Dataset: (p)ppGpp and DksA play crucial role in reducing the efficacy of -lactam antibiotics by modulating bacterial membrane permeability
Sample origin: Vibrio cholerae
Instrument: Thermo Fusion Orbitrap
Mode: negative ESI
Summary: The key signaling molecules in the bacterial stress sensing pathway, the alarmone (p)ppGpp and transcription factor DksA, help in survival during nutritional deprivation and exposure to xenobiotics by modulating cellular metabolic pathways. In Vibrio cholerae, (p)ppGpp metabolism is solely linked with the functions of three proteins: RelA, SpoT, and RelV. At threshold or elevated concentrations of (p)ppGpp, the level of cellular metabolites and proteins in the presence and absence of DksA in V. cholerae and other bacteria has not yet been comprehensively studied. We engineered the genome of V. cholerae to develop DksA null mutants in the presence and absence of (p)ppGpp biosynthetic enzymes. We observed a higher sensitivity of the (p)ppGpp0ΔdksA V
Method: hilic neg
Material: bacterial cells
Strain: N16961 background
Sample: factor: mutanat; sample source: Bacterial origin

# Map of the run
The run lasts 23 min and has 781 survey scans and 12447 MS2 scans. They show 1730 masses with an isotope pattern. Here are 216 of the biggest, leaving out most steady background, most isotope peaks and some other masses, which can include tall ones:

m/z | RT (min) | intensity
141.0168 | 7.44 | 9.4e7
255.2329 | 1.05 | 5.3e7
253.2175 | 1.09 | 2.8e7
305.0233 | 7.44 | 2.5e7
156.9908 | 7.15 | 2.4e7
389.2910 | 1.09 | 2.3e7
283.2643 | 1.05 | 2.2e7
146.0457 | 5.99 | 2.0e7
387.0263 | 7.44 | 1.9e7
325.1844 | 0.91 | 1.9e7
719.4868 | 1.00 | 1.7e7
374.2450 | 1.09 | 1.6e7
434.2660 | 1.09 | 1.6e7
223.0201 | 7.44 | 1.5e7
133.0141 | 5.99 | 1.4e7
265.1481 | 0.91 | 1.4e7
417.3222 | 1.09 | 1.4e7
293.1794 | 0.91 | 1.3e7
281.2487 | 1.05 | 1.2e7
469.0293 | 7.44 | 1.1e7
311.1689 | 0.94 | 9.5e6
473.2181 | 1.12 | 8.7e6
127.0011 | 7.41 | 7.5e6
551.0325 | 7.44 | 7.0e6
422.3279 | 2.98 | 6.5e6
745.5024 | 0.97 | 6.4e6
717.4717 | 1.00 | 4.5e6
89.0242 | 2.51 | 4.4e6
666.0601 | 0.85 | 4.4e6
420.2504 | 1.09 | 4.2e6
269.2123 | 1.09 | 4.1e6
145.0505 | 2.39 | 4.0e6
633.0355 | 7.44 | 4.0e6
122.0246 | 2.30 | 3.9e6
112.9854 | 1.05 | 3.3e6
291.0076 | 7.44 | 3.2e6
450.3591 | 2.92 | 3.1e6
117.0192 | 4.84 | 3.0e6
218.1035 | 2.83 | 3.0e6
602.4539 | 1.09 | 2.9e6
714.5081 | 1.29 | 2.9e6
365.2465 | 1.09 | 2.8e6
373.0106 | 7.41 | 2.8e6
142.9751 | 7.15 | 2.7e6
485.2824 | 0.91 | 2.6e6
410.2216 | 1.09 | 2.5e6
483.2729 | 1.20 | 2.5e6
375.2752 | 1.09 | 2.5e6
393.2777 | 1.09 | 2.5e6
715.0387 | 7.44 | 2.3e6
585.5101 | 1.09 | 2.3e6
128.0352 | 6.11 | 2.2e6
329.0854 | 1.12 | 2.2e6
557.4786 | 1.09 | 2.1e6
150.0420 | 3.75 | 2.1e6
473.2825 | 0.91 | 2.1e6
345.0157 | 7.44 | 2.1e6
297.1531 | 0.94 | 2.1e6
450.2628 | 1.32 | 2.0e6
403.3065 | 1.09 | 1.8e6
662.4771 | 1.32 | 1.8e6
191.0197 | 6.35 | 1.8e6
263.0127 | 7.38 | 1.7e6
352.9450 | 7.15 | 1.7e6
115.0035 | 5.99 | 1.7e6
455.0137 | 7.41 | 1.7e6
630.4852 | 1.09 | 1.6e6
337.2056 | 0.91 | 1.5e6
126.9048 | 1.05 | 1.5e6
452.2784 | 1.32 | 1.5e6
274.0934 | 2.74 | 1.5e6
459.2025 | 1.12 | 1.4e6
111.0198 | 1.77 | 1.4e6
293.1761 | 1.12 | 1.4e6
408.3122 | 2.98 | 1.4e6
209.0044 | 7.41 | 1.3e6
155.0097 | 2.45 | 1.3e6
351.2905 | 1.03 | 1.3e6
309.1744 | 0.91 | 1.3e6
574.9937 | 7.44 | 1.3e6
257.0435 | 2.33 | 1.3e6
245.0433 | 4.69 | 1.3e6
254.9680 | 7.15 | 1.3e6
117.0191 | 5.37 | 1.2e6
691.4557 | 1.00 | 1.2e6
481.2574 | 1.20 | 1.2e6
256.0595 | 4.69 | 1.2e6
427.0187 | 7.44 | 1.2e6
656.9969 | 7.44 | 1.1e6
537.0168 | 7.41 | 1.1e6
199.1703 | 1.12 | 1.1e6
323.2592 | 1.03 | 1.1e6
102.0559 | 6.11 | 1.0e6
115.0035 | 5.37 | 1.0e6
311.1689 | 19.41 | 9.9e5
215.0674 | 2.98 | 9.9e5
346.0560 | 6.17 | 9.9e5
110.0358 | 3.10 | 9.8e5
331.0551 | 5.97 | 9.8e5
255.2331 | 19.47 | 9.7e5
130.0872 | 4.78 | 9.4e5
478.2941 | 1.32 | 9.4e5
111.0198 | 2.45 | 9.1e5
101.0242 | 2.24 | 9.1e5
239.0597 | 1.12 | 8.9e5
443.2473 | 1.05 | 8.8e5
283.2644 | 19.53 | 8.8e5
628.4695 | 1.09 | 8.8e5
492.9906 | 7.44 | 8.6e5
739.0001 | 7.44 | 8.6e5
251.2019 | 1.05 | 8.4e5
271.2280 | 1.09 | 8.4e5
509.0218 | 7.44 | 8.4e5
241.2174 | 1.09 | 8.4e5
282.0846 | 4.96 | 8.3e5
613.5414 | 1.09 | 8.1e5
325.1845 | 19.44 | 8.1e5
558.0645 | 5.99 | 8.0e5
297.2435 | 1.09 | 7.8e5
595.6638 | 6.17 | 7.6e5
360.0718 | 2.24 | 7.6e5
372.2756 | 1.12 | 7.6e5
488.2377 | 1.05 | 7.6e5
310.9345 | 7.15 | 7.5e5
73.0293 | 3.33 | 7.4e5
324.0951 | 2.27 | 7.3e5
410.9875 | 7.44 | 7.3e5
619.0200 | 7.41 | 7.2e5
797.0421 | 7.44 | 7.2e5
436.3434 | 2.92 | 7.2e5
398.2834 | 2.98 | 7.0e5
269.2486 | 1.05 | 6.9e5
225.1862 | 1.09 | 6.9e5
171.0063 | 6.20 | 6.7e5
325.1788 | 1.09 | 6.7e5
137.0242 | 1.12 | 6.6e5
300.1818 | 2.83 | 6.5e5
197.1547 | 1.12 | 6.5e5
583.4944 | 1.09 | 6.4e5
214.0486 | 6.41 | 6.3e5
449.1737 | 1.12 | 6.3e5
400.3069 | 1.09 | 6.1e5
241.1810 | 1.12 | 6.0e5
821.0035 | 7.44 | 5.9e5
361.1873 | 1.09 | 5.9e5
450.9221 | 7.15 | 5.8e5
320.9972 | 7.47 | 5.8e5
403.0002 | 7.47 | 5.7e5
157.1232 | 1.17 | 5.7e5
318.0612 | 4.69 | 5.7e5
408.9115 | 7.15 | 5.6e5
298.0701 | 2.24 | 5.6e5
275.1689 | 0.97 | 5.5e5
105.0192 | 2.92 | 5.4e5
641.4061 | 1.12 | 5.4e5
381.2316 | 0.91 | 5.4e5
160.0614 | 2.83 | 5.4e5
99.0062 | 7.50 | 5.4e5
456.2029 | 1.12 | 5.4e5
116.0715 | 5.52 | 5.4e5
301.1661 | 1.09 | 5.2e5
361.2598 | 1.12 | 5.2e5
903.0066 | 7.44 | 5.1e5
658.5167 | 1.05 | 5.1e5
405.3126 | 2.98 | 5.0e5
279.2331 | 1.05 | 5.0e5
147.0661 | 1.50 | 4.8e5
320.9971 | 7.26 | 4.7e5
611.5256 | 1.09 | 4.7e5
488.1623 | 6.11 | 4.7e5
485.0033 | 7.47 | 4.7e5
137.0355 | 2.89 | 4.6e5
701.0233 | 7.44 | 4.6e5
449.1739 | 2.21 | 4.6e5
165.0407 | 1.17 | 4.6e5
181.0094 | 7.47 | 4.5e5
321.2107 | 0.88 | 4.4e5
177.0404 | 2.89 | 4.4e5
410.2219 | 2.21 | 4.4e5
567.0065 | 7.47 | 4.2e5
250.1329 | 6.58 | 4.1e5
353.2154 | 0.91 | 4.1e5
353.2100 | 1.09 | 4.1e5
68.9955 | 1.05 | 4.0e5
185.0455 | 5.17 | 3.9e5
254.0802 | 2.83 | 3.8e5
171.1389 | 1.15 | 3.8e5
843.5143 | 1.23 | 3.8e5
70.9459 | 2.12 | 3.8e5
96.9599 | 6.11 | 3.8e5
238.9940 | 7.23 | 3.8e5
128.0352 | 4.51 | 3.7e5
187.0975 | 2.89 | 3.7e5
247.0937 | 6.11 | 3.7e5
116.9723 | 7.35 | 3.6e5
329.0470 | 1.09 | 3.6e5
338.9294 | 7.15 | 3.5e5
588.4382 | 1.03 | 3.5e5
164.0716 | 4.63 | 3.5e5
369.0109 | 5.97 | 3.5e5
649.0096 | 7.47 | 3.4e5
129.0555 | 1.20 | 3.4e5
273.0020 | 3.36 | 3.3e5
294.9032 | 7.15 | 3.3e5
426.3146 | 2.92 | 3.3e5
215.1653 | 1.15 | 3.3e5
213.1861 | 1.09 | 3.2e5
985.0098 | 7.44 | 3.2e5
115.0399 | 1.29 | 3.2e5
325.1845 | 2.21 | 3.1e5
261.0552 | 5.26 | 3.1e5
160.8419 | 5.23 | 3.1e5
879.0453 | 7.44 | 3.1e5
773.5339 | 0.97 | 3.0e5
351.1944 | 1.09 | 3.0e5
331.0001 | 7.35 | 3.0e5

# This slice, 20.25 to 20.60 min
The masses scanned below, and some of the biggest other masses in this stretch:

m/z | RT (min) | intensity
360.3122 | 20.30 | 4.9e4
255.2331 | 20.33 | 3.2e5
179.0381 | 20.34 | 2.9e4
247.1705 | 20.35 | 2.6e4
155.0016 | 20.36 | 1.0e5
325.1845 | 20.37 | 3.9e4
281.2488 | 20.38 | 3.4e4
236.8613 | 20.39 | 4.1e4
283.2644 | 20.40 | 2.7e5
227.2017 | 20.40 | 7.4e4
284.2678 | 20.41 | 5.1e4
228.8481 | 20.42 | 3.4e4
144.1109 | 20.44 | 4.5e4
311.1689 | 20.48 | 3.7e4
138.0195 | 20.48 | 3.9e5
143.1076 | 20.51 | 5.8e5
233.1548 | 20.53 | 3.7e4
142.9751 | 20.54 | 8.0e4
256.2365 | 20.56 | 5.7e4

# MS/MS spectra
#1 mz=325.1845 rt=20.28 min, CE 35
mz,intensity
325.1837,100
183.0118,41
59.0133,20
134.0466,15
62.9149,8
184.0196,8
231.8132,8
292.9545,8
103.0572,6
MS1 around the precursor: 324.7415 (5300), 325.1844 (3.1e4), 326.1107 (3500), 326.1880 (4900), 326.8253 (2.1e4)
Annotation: C18H29O3S-; most likely C18H30O3S as [M-H]-. No structure assigned. A better scan would help confirm this.
Structure candidates for C18H30O3S [M-H]-, most likely first: Dodecylbenzenesulfonic acid, CCCCCCCCCCCCc1ccc(S(=O)(=O)O)cc1: 26%; 4-dodecan-3-ylbenzenesulfonic acid, CCCCCCCCCC(CC)c1ccc(S(=O)(=O)O)cc1: 7%; something else: 67%
Assigned peaks: 325.1837 C18H29O3S- precursor; 184.0196 C8H8O3S-•; 183.0118 C8H7O3S-; 59.0133 C2H3O2-

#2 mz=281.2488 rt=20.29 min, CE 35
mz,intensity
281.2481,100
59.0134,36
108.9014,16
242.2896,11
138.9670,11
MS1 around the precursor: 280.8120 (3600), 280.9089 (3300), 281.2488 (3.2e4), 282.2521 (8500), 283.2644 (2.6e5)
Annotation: Tentative composition C18H33O2-.

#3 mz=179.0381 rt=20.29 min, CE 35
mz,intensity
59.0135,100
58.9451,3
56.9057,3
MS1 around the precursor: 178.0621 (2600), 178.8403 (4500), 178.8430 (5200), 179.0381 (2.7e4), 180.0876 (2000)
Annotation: C6H11O4S-; most likely C6H12O4S as [M-H]-. No structure assigned. A better scan would help confirm this.
Assigned peaks: 59.0135 C2H3O2-

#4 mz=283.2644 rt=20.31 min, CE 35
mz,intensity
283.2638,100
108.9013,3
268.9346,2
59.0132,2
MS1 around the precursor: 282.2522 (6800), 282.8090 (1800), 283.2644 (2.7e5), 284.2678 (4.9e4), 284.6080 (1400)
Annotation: Tentative composition C18H35O2-.

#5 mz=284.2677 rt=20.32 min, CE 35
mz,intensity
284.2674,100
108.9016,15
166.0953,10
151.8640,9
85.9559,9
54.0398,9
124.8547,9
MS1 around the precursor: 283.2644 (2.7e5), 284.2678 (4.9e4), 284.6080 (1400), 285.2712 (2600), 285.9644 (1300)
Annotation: Ion formula C18H35O2-; adduct and structure open. What was isolated is the M+1 isotope of that ion.

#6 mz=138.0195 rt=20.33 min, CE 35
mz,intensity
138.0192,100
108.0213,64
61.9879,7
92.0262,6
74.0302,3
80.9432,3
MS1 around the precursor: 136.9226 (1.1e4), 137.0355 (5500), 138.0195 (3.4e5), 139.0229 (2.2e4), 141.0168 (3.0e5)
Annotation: Ion formula C6H4NO3-; adduct and structure open.

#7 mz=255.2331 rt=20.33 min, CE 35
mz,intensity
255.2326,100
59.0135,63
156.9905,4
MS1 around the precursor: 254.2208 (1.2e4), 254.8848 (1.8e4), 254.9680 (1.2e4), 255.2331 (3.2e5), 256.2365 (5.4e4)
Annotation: C16H31O2-; most likely C16H32O2 as [M-H]-. No structure assigned.
Structure candidates for C16H32O2 [M-H]-, most likely first: tetradecan-2-yl acetate, CCCCCCCCCCCCC(C)OC(C)=O: 6%; Tetradecyl acetate, CCCCCCCCCCCCCCOC(C)=O: 5%; tetradecan-6-yl acetate, CCCCCCCCC(CCCCC)OC(C)=O: 4%; tetradecan-7-yl acetate, CCCCCCCC(CCCCCC)OC(C)=O: 4%; something else: 81%
Assigned peaks: 255.2326 C16H31O2- precursor; 59.0135 C2H3O2-

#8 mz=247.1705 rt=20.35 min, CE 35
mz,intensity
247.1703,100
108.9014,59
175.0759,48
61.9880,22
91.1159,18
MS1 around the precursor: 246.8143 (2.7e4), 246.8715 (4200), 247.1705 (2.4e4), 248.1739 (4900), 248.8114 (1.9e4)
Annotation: Tentative composition C16H23O2-. The spectrum may be mixed.

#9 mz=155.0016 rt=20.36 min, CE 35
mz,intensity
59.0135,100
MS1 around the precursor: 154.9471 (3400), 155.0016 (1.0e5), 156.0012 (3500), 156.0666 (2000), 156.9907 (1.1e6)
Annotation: Tentative composition C3H7O5S-. The call may need more than this one scan.
Structure candidates for C3H8O5S [M-H]-, most likely first: LLQ, O=S(=O)(O)CC(O)CO: 45%; 2,2-dihydroxypropane-1-sulfonic acid, CC(O)(O)CS(=O)(=O)O: 3%; something else: 52%
Assigned peaks: 59.0135 C2H3O2- (loss of CH4O3S)

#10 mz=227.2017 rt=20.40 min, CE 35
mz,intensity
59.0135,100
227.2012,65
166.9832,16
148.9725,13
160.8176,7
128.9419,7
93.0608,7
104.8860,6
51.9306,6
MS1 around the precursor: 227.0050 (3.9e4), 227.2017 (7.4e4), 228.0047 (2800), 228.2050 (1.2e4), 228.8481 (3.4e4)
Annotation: C14H27O2-; most likely C14H28O2 as [M-H]-. No structure assigned.
Structure candidates for C14H28O2 [M-H]-, most likely first: Dodecyl acetate, CCCCCCCCCCCCOC(C)=O: 11%; Myristic acid, CCCCCCCCCCCCCC(=O)O: 10%; something else: 79%
Assigned peaks: 227.2012 C14H27O2- precursor; 59.0135 C2H3O2-

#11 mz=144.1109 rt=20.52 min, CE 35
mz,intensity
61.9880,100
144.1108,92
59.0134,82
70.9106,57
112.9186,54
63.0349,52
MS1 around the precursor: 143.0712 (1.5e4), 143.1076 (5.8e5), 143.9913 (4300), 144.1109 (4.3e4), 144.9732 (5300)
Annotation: Tentative composition C8H15O2-. What was isolated is the M+1 isotope of that ion.

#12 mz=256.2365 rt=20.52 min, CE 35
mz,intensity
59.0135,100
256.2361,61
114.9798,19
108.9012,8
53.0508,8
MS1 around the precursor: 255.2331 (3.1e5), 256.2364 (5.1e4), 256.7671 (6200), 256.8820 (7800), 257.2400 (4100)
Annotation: Ion formula C16H31O2-; adduct and structure open. What was isolated is the M+1 isotope of that ion.

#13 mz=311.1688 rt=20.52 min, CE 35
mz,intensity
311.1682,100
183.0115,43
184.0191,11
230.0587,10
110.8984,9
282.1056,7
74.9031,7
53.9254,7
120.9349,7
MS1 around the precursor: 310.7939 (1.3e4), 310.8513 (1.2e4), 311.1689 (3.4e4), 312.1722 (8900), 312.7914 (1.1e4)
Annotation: C17H27O3S-; most likely C17H28O3S as [M-H]-. No structure assigned. A better scan would help confirm this.
Structure candidates for C17H28O3S [M-H]-, most likely first: 4-undecan-3-ylbenzenesulfonic acid, CCCCCCCCC(CC)c1ccc(S(=O)(=O)O)cc1: 12%; 4-undecan-6-ylbenzenesulfonic acid, CCCCCC(CCCCC)c1ccc(S(=O)(=O)O)cc1: 10%; C11-LAS, CCCCCCC(CCCC)c1ccc(S(=O)(=O)O)cc1: 6%; 4-undecan-2-ylbenzenesulfonic acid, CCCCCCCCCC(C)c1ccc(S(=O)(=O)O)cc1: 6%; something else: 66%
Assigned peaks: 311.1682 C17H27O3S- precursor; 184.0191 C8H8O3S-•; 183.0115 C8H7O3S-

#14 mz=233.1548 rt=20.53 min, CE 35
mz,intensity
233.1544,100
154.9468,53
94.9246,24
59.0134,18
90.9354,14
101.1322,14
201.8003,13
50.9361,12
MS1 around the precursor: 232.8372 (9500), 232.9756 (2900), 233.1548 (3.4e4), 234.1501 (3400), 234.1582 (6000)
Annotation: Tentative composition C15H21O2-. A better scan would help confirm this.

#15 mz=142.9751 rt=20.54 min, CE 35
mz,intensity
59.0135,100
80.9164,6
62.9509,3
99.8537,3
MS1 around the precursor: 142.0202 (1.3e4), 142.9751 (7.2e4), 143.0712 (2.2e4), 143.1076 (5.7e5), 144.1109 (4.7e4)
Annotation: Tentative composition C2H4ClO5-. This ion alone may not settle the call. The spectrum may be mixed.

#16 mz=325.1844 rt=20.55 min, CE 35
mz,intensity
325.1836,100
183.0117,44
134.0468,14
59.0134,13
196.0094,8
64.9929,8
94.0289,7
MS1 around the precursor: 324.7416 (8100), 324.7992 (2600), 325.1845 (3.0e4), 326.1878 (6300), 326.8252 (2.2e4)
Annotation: C18H29O3S-; most likely C18H30O3S as [M-H]-. No structure assigned. A better scan would help confirm this.
Structure candidates for C18H30O3S [M-H]-, most likely first: 3-dodecan-3-ylbenzenesulfonic acid, CCCCCCCCCC(CC)c1cccc(S(=O)(=O)O)c1: 14%; 4-dodecan-3-ylbenzenesulfonic acid, CCCCCCCCCC(CC)c1ccc(S(=O)(=O)O)cc1: 11%; CCCCCCCCCCC(C)c1cccc(S(=O)(=O)O)c1 (in silico): 6%; 4-dodecan-2-ylbenzenesulfonic acid, CCCCCCCCCCC(C)c1ccc(S(=O)(=O)O)cc1: 3%; something else: 66%
Assigned peaks: 325.1836 C18H29O3S- precursor; 183.0117 C8H7O3S-; 59.0134 C2H3O2-

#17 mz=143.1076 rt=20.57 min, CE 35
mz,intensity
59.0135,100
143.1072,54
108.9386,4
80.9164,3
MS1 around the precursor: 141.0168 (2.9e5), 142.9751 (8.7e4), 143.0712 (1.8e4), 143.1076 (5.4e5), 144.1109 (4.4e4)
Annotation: C8H15O2-; most likely C8H16O2 as [M-H]-. No structure assigned.
Structure candidates for C8H16O2 [M-H]-, most likely first: octanoate, CCCCCCCC(=O)O: 33%; Hexyl acetate, CCCCCCOC(C)=O: 4%; something else: 63%
Assigned peaks: 143.1072 C8H15O2- precursor; 59.0135 C2H3O2- (loss of C6H12)

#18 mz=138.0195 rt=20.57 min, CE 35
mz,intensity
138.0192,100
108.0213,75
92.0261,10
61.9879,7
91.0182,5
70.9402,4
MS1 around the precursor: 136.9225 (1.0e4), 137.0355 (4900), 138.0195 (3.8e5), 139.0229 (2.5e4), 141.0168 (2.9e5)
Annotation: C6H4NO3-; most likely C6H5NO3 as [M-H]-. No structure assigned.

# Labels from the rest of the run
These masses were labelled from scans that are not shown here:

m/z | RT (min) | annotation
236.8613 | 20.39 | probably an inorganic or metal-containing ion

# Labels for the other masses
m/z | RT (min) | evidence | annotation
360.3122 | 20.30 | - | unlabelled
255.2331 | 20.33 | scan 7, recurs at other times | probably C16H32O2 [M-H]- (perhaps background, or a peak's tail)
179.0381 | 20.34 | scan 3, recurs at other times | probably C6H12O4S [M-H]- (perhaps background, or a peak's tail)
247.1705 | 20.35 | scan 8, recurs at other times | tentatively C16H23O2- (the spectrum may be mixed) (perhaps background, or a peak's tail)
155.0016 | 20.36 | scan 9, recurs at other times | tentatively C3H7O5S- (perhaps background, or a peak's tail)
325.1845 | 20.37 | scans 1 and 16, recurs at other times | probably C18H30O3S [M-H]- (perhaps background, or a peak's tail)
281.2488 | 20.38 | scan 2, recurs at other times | tentatively C18H33O2- (perhaps background, or a peak's tail)
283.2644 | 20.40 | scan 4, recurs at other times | tentatively C18H35O2- (perhaps background, or a peak's tail)
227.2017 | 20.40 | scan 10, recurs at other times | probably C14H28O2 [M-H]- (perhaps background, or a peak's tail)
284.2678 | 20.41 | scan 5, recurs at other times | perhaps an isotope peak of C18H35O2- (perhaps background, or a peak's tail)
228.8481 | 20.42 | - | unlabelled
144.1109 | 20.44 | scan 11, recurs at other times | perhaps an isotope peak of C8H15O2- (perhaps background, or a peak's tail)
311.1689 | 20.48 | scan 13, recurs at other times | probably C17H28O3S [M-H]- (perhaps background, or a peak's tail)
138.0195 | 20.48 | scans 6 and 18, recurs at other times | probably C6H5NO3 [M-H]- (perhaps background, or a peak's tail)
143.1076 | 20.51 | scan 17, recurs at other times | probably C8H16O2 [M-H]- (perhaps background, or a peak's tail)
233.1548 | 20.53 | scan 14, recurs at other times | tentatively C15H21O2- (perhaps background, or a peak's tail)
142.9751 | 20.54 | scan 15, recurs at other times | tentatively C2H4ClO5- (the spectrum may be mixed) (perhaps background, or a peak's tail)
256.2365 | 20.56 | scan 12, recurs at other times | perhaps an isotope peak of C16H31O2- (perhaps background, or a peak's tail)